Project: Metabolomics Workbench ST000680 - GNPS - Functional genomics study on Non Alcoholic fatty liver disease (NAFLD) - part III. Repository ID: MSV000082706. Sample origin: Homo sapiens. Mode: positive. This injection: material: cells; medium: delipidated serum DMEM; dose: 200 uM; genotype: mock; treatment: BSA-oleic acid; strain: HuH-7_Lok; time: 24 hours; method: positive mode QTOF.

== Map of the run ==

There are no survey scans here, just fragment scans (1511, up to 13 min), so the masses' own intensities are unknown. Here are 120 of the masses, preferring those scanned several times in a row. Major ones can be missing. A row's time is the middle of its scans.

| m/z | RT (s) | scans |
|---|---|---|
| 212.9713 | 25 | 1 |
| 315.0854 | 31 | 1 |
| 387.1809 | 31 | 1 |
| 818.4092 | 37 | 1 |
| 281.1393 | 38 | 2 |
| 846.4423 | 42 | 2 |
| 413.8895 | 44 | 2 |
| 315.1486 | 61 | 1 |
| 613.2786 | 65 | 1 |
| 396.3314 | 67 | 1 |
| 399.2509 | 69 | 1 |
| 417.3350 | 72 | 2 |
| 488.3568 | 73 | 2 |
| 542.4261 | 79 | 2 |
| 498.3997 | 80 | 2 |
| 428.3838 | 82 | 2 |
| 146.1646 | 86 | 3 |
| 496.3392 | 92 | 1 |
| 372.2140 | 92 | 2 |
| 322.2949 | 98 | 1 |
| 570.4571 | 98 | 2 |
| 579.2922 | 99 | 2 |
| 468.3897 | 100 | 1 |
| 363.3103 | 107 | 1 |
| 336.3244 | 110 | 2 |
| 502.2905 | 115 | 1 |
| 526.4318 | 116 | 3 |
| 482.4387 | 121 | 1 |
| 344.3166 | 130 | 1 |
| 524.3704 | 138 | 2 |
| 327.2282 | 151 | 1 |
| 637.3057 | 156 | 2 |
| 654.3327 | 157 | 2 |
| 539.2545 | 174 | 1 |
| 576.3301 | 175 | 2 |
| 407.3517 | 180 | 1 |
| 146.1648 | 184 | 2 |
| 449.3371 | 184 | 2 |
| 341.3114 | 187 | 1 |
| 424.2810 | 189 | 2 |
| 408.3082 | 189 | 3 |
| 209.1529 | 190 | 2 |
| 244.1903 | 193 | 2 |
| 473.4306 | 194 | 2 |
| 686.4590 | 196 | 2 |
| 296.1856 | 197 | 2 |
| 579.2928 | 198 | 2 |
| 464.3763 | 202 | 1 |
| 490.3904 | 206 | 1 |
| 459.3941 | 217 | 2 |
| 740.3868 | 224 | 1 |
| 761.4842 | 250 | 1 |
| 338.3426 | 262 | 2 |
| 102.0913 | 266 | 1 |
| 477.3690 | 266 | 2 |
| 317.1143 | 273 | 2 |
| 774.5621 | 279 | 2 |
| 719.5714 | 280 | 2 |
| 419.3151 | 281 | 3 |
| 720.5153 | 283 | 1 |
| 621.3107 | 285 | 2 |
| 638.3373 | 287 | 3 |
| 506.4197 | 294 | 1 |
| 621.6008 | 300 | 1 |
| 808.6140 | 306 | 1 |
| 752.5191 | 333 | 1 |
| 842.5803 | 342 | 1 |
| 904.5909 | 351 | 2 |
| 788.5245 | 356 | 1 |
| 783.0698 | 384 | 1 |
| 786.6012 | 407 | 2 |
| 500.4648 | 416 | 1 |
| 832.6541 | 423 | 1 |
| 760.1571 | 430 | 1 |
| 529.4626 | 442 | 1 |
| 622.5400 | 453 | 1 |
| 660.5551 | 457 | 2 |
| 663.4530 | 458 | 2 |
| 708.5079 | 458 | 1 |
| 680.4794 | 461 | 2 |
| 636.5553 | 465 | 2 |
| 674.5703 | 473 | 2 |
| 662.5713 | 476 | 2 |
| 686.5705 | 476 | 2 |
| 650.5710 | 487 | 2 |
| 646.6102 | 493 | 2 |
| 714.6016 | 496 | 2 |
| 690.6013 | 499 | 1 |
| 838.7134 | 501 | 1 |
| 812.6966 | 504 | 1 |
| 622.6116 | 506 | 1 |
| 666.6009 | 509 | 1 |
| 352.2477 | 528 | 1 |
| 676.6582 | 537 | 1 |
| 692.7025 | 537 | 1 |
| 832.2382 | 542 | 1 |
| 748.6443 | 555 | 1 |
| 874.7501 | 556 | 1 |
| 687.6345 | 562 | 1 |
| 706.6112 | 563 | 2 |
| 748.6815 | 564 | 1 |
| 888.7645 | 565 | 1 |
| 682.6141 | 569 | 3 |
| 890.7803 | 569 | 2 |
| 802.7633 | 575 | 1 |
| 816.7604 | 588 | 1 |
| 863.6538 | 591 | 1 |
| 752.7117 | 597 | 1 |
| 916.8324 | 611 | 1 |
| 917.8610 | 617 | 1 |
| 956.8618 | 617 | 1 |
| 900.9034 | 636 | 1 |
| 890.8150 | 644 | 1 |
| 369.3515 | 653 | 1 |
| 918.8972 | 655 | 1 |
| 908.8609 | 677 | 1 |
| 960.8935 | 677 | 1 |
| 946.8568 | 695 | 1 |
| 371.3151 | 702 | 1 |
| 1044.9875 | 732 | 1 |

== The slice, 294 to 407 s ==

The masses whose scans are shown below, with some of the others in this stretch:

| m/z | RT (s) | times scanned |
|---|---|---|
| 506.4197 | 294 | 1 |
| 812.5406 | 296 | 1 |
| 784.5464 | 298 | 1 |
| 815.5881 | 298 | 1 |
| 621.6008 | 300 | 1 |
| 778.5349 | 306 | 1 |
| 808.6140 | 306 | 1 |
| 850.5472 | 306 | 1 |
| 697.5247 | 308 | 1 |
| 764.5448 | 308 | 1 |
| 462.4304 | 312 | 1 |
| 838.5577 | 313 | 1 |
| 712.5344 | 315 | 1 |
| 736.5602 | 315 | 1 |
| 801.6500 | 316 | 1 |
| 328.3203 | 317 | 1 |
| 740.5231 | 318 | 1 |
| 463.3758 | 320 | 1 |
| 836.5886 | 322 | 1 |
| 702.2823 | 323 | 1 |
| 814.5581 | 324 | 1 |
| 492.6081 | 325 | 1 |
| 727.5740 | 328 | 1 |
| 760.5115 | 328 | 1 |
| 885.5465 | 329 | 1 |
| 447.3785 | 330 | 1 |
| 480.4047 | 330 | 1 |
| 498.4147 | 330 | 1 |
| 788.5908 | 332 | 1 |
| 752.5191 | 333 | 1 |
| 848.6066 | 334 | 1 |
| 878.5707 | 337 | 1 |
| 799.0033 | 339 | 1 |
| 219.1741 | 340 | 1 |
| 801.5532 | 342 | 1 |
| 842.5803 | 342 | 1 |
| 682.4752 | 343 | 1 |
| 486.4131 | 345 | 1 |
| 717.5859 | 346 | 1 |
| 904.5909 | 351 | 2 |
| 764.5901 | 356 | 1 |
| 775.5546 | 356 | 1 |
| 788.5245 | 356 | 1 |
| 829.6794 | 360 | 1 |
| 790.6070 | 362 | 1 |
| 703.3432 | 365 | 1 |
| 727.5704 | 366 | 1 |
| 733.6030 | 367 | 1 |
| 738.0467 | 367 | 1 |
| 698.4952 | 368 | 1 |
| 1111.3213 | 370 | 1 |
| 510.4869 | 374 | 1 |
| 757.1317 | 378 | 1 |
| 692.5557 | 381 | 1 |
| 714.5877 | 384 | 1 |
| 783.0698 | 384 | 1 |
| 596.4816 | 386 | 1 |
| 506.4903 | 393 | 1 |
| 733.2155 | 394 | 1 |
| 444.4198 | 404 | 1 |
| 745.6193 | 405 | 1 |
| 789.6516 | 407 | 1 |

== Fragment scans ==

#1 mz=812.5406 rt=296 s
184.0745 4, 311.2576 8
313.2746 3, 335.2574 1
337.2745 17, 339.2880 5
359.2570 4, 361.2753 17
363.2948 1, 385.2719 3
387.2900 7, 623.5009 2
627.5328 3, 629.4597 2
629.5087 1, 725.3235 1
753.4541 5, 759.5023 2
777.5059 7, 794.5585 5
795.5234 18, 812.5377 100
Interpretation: Ion formula C44H79NO10P+; adduct and structure open.
Assigned peaks: 311.2576 C19H35O3+; 313.2746 C19H37O3+; 335.2574 C21H35O3+; 337.2745 C21H37O3+; 339.2880 C21H39O3+; 359.2570 C23H35O3+; 387.2900 C25H39O3+; 627.5328 C41H71O4+ (C3H8NO6P lost); 777.5059 C44H74O9P+ (H2O + NH3 lost); 812.5377 precursor

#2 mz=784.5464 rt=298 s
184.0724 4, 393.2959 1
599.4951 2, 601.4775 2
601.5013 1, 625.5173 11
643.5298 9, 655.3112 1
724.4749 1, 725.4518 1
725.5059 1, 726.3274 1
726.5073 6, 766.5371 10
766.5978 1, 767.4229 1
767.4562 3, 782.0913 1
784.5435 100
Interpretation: Ion formula probably C43H79NO9P+.
Assigned peaks: 184.0724 C5H15NO4P+; 643.5298 C41H71O5+ (C2H8NO4P lost); 726.5073 C40H73NO8P+ (C3H6O lost); 766.5371 C43H77NO8P+ (H2O lost); 784.5435 precursor

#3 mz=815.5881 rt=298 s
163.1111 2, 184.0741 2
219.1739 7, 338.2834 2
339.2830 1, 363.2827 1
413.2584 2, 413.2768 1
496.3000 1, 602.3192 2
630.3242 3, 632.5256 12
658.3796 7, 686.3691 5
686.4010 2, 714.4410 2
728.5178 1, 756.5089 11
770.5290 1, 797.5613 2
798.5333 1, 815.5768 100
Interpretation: A weak lead: PC 36:4;O, C44H80NO9P, [M+NH4]+.

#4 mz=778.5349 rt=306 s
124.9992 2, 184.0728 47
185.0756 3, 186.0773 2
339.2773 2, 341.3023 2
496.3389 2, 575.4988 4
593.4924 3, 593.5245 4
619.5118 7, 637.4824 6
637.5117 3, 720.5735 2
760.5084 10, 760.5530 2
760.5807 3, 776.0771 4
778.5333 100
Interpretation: Ion formula probably C44H77NO8P+. Likely class: Glycerophospholipids.
Assigned peaks: 184.0728 C5H15NO4P+; 778.5333 precursor

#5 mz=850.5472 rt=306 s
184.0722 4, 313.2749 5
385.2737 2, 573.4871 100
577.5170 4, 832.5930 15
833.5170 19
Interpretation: PI 34:3, C43H77O13P, [M+NH4]+; phosphatidylinositol by its class-specific fragments. Sum composition; the individual chains are not resolved.
Assigned peaks: 313.2749 C19H37O3+; 573.4871 C37H65O4+; 833.5170 C43H78O13P+ (NH3 lost)

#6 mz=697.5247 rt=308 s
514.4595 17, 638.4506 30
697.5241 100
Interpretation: [M+Na]+ of SM 32:1;O2, C37H75N2O6P.
Assigned peaks: 638.4506 C34H66NNaO6P+ (C3H9N lost); 697.5241 precursor

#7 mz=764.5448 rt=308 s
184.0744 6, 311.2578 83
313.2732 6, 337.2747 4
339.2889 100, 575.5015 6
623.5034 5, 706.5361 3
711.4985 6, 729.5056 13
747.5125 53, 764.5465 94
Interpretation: Ion formula probably C40H79NO10P+.
Assigned peaks: 311.2578 C19H35O3+; 313.2732 C19H37O3+; 337.2747 C21H37O3+; 339.2889 C21H39O3+; 575.5015 C37H67O4+; 711.4985 C40H72O8P+ (2 H2O + NH3 lost); 729.5056 C40H74O9P+ (H2O + NH3 lost); 747.5125 C40H76O10P+ (NH3 lost); 764.5465 precursor

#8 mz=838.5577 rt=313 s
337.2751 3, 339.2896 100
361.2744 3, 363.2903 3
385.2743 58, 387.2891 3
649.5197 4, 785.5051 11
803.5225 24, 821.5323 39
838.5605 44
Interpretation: Ion formula probably C46H81NO10P+.
Assigned peaks: 339.2896 C21H39O3+; 385.2743 C25H37O3+; 803.5225 C46H76O9P+ (H2O + NH3 lost); 821.5323 C46H78O10P+ (NH3 lost); 838.5605 precursor

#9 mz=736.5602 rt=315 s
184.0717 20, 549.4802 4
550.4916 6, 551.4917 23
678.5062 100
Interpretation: Ion formula probably C44H71N7NaO+. A better scan would help confirm this.
Assigned peaks: 184.0717 C8H9N4Na+•; 549.4802 C37H61N2O+ (C7H10N5Na lost); 678.5062 C42H65N5NaO+ (C2H6N2 lost)

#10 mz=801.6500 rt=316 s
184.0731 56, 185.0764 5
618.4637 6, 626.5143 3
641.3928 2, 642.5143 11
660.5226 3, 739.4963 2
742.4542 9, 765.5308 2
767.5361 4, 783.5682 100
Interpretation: Ion formula probably C45H90N2O7P+.

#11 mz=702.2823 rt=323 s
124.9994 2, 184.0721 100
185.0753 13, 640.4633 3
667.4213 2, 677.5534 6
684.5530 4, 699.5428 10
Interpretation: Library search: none. Formula: undetermined.

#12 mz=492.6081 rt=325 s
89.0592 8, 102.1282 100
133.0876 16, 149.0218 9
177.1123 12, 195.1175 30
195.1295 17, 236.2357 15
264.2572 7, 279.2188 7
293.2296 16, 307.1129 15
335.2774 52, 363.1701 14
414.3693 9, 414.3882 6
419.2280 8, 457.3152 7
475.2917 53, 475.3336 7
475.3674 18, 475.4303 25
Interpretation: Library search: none. Formula: undetermined. Small ions: 102.1282 C6H16N+, 89.0592 C4H9O2+.

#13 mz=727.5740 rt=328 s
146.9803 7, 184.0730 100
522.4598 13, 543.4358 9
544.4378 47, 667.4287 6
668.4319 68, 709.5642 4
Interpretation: C41H80N2O6P+; most likely C41H79N2O6P as [M+H]+. No structure assigned. A better scan would help confirm this.
Assigned peaks: 184.0730 C5H15NO4P+; 709.5642 C41H78N2O5P+ (H2O lost)

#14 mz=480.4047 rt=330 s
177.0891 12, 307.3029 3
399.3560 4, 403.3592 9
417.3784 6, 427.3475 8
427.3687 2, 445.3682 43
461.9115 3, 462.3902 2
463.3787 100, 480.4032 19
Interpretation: Ion formula probably C29H54NO4+. Another ion of the same compound would help confirm this.
Assigned peaks: 445.3682 C29H49O3+ (H2O + NH3 lost); 463.3787 C29H51O4+ (NH3 lost); 480.4032 precursor

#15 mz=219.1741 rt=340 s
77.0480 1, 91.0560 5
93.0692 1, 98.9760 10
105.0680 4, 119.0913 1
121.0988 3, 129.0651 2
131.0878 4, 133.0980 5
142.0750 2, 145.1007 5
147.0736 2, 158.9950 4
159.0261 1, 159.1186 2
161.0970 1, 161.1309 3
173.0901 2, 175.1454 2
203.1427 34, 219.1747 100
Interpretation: Ion formula C15H23O+; adduct and structure open. A better scan would help confirm this.
Assigned peaks: 145.1007 C11H13+ (C4H10O lost); 203.1427 C14H19O+ (CH4 lost); 219.1747 precursor

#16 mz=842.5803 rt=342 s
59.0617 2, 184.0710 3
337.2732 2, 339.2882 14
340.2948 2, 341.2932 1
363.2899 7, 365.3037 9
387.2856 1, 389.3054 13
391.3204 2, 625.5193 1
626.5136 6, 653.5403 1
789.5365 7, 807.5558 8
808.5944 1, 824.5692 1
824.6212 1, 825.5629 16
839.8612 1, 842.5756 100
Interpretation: Ion formula probably C50H76N5O6+. Another ion of the same compound would help confirm this.
Assigned peaks: 184.0710 C7H10N3O3+; 337.2732 C21H37O3+; 339.2882 C21H39O3+; 340.2948 C19H38N3O2+; 363.2899 C23H39O3+; 365.3037 C23H41O3+; 387.2856 C20H39N2O5+; 389.3054 C25H41O3+; 391.3204 C25H43O3+; 653.5403 C45H69N2O+ (C5H7N3O5 lost); 789.5365 C46H71N5O6+•; 824.5692 C50H74N5O5+ (H2O lost); 842.5756 precursor

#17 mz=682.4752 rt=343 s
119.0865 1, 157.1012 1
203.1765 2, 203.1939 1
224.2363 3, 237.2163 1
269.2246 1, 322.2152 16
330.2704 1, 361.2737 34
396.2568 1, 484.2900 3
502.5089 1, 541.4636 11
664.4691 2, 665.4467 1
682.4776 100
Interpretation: Ion formula probably C38H69NO7P+.
Assigned peaks: 224.2363 C15H30N+; 361.2737 C23H37O3+; 541.4636 C36H61O3+ (C2H8NO4P lost); 664.4691 C38H67NO6P+ (H2O lost); 682.4776 precursor

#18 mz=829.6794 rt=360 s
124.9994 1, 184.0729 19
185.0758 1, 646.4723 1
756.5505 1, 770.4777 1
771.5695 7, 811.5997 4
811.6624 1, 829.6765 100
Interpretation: Ion formula probably C47H94N2O7P+. A better scan would help confirm this.
Assigned peaks: 184.0729 C5H15NO4P+; 829.6765 precursor

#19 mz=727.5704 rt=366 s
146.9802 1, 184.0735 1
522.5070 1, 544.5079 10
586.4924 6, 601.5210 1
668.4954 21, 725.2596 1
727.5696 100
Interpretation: C39H81N2NaO6P+; most likely C39H81N2O6P as [M+Na]+. No structure assigned. A better scan would help confirm this.
Assigned peaks: 668.4954 C36H72NNaO6P+ (C3H9N lost); 727.5696 precursor

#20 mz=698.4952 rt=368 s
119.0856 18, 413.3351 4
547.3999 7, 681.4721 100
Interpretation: Ion formula probably C42H68NO7+.
Assigned peaks: 119.0856 C9H11+; 547.3999 C33H55O6+ (C9H13NO lost); 681.4721 C42H65O7+ (NH3 lost)
Chance of each structure for C42H64O7 [M+NH4]+: CCCCCCCCCCCCCCCCCC(=O)OCC(O)C1OC(c2ccc(C)c(C)c2)OC2COC(c3ccc(C)c(C)c3)OC21 0.14; other 0.86

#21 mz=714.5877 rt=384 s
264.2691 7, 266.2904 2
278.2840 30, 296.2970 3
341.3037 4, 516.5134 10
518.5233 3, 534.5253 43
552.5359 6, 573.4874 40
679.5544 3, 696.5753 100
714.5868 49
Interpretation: A weak lead: HexCer 35:1;O2, C41H79NO8, [M+H]+.
Assigned peaks: 264.2691 C18H34N+; 278.2840 C19H36N+; 516.5134 C35H66NO+ (C6H14O7 lost); 534.5253 C35H68NO2+ (C6H12O6 lost); 552.5359 C35H70NO3+ (C6H10O5 lost); 696.5753 C41H78NO7+ (H2O lost); 714.5868 precursor

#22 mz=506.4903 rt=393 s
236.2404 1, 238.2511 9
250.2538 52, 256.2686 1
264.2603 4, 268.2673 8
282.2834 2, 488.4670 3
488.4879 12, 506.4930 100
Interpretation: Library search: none. Ranked ion formulas (unconfirmed): C33H64NO2+, score 0.15.

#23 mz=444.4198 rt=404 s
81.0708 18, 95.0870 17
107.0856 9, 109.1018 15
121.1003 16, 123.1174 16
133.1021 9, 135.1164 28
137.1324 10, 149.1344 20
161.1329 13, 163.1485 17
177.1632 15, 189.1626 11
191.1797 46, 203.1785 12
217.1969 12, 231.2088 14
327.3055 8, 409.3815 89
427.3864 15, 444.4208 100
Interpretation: C30H54NO+; most likely C30H50O as [M+NH4]+. No structure assigned. Likely class: Prenol lipids.
Assigned peaks: 107.0856 C8H11+; 109.1018 C8H13+; 121.1003 C9H13+; 123.1174 C9H15+; 135.1164 C10H15+; 137.1324 C10H17+; 161.1329 C12H17+; 163.1485 C12H19+; 177.1632 C13H21+; 189.1626 C14H21+; 191.1797 C14H23+; 203.1785 C15H23+; 327.3055 C24H39+ (C6H15NO lost); 409.3815 C30H49+ (H2O + NH3 lost); 444.4208 precursor

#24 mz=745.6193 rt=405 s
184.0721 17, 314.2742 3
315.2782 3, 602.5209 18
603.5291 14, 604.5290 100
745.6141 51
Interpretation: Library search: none. Ranked ion formulas (unconfirmed): C42H86N2O6P+, score 0.30.

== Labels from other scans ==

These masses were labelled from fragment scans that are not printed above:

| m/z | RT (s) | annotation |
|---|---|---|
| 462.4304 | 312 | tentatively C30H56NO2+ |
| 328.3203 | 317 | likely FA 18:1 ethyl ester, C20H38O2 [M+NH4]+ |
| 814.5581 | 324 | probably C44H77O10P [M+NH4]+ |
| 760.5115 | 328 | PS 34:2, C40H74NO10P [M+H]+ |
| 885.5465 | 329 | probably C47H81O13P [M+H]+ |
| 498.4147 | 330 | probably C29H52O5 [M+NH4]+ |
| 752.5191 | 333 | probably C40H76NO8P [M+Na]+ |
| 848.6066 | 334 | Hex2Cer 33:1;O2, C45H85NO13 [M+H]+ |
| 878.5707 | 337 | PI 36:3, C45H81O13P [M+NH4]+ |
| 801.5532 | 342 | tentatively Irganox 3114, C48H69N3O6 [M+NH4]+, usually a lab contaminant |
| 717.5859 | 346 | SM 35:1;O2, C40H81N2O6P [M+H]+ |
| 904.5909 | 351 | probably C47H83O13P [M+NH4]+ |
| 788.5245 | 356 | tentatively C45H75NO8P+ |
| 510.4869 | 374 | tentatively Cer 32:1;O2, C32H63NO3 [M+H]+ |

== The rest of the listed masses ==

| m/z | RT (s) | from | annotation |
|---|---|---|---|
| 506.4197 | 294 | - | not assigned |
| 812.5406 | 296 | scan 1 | C44H79NO10P+ |
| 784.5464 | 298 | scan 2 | tentatively C43H79NO9P+ |
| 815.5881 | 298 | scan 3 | tentatively PC 36:4;O, C44H80NO9P [M+NH4]+ |
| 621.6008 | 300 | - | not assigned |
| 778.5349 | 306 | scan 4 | tentatively C44H77NO8P+ |
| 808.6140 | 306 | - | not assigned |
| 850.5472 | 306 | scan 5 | PI 34:3, C43H77O13P [M+NH4]+ |
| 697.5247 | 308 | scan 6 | SM 32:1;O2, C37H75N2O6P [M+Na]+ |
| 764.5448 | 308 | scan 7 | tentatively C40H79NO10P+ |
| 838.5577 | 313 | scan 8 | tentatively C46H81NO10P+ |
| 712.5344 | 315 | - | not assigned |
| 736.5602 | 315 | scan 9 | tentatively C44H71N7NaO+ |
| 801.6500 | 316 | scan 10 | tentatively C45H90N2O7P+ |
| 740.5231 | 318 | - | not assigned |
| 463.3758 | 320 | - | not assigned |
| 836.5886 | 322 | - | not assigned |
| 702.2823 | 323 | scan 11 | not assigned |
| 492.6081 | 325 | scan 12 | not assigned |
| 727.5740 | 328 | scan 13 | probably C41H79N2O6P [M+H]+ |
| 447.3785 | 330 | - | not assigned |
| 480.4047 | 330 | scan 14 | tentatively C29H54NO4+ |
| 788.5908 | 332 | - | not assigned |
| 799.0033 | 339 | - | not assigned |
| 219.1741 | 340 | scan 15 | probably C15H23O+ |
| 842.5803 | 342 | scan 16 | tentatively C50H76N5O6+ |
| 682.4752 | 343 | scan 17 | tentatively C38H69NO7P+ |
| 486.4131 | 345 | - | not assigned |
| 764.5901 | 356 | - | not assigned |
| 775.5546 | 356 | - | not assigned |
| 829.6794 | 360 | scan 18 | tentatively C47H94N2O7P+ |
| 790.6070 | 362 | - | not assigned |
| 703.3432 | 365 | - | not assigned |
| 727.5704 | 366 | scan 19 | probably C39H81N2O6P [M+Na]+ |
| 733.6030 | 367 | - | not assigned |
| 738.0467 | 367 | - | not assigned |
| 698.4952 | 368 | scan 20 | tentatively C42H68NO7+ |
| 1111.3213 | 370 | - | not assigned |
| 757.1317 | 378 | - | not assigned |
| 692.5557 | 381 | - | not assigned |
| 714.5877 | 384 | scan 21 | tentatively HexCer 35:1;O2, C41H79NO8 [M+H]+ |
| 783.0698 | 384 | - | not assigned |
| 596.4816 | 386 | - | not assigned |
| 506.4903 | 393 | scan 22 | not assigned |
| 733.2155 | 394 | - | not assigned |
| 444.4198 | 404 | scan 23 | probably C30H50O [M+NH4]+ |
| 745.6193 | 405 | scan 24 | not assigned |
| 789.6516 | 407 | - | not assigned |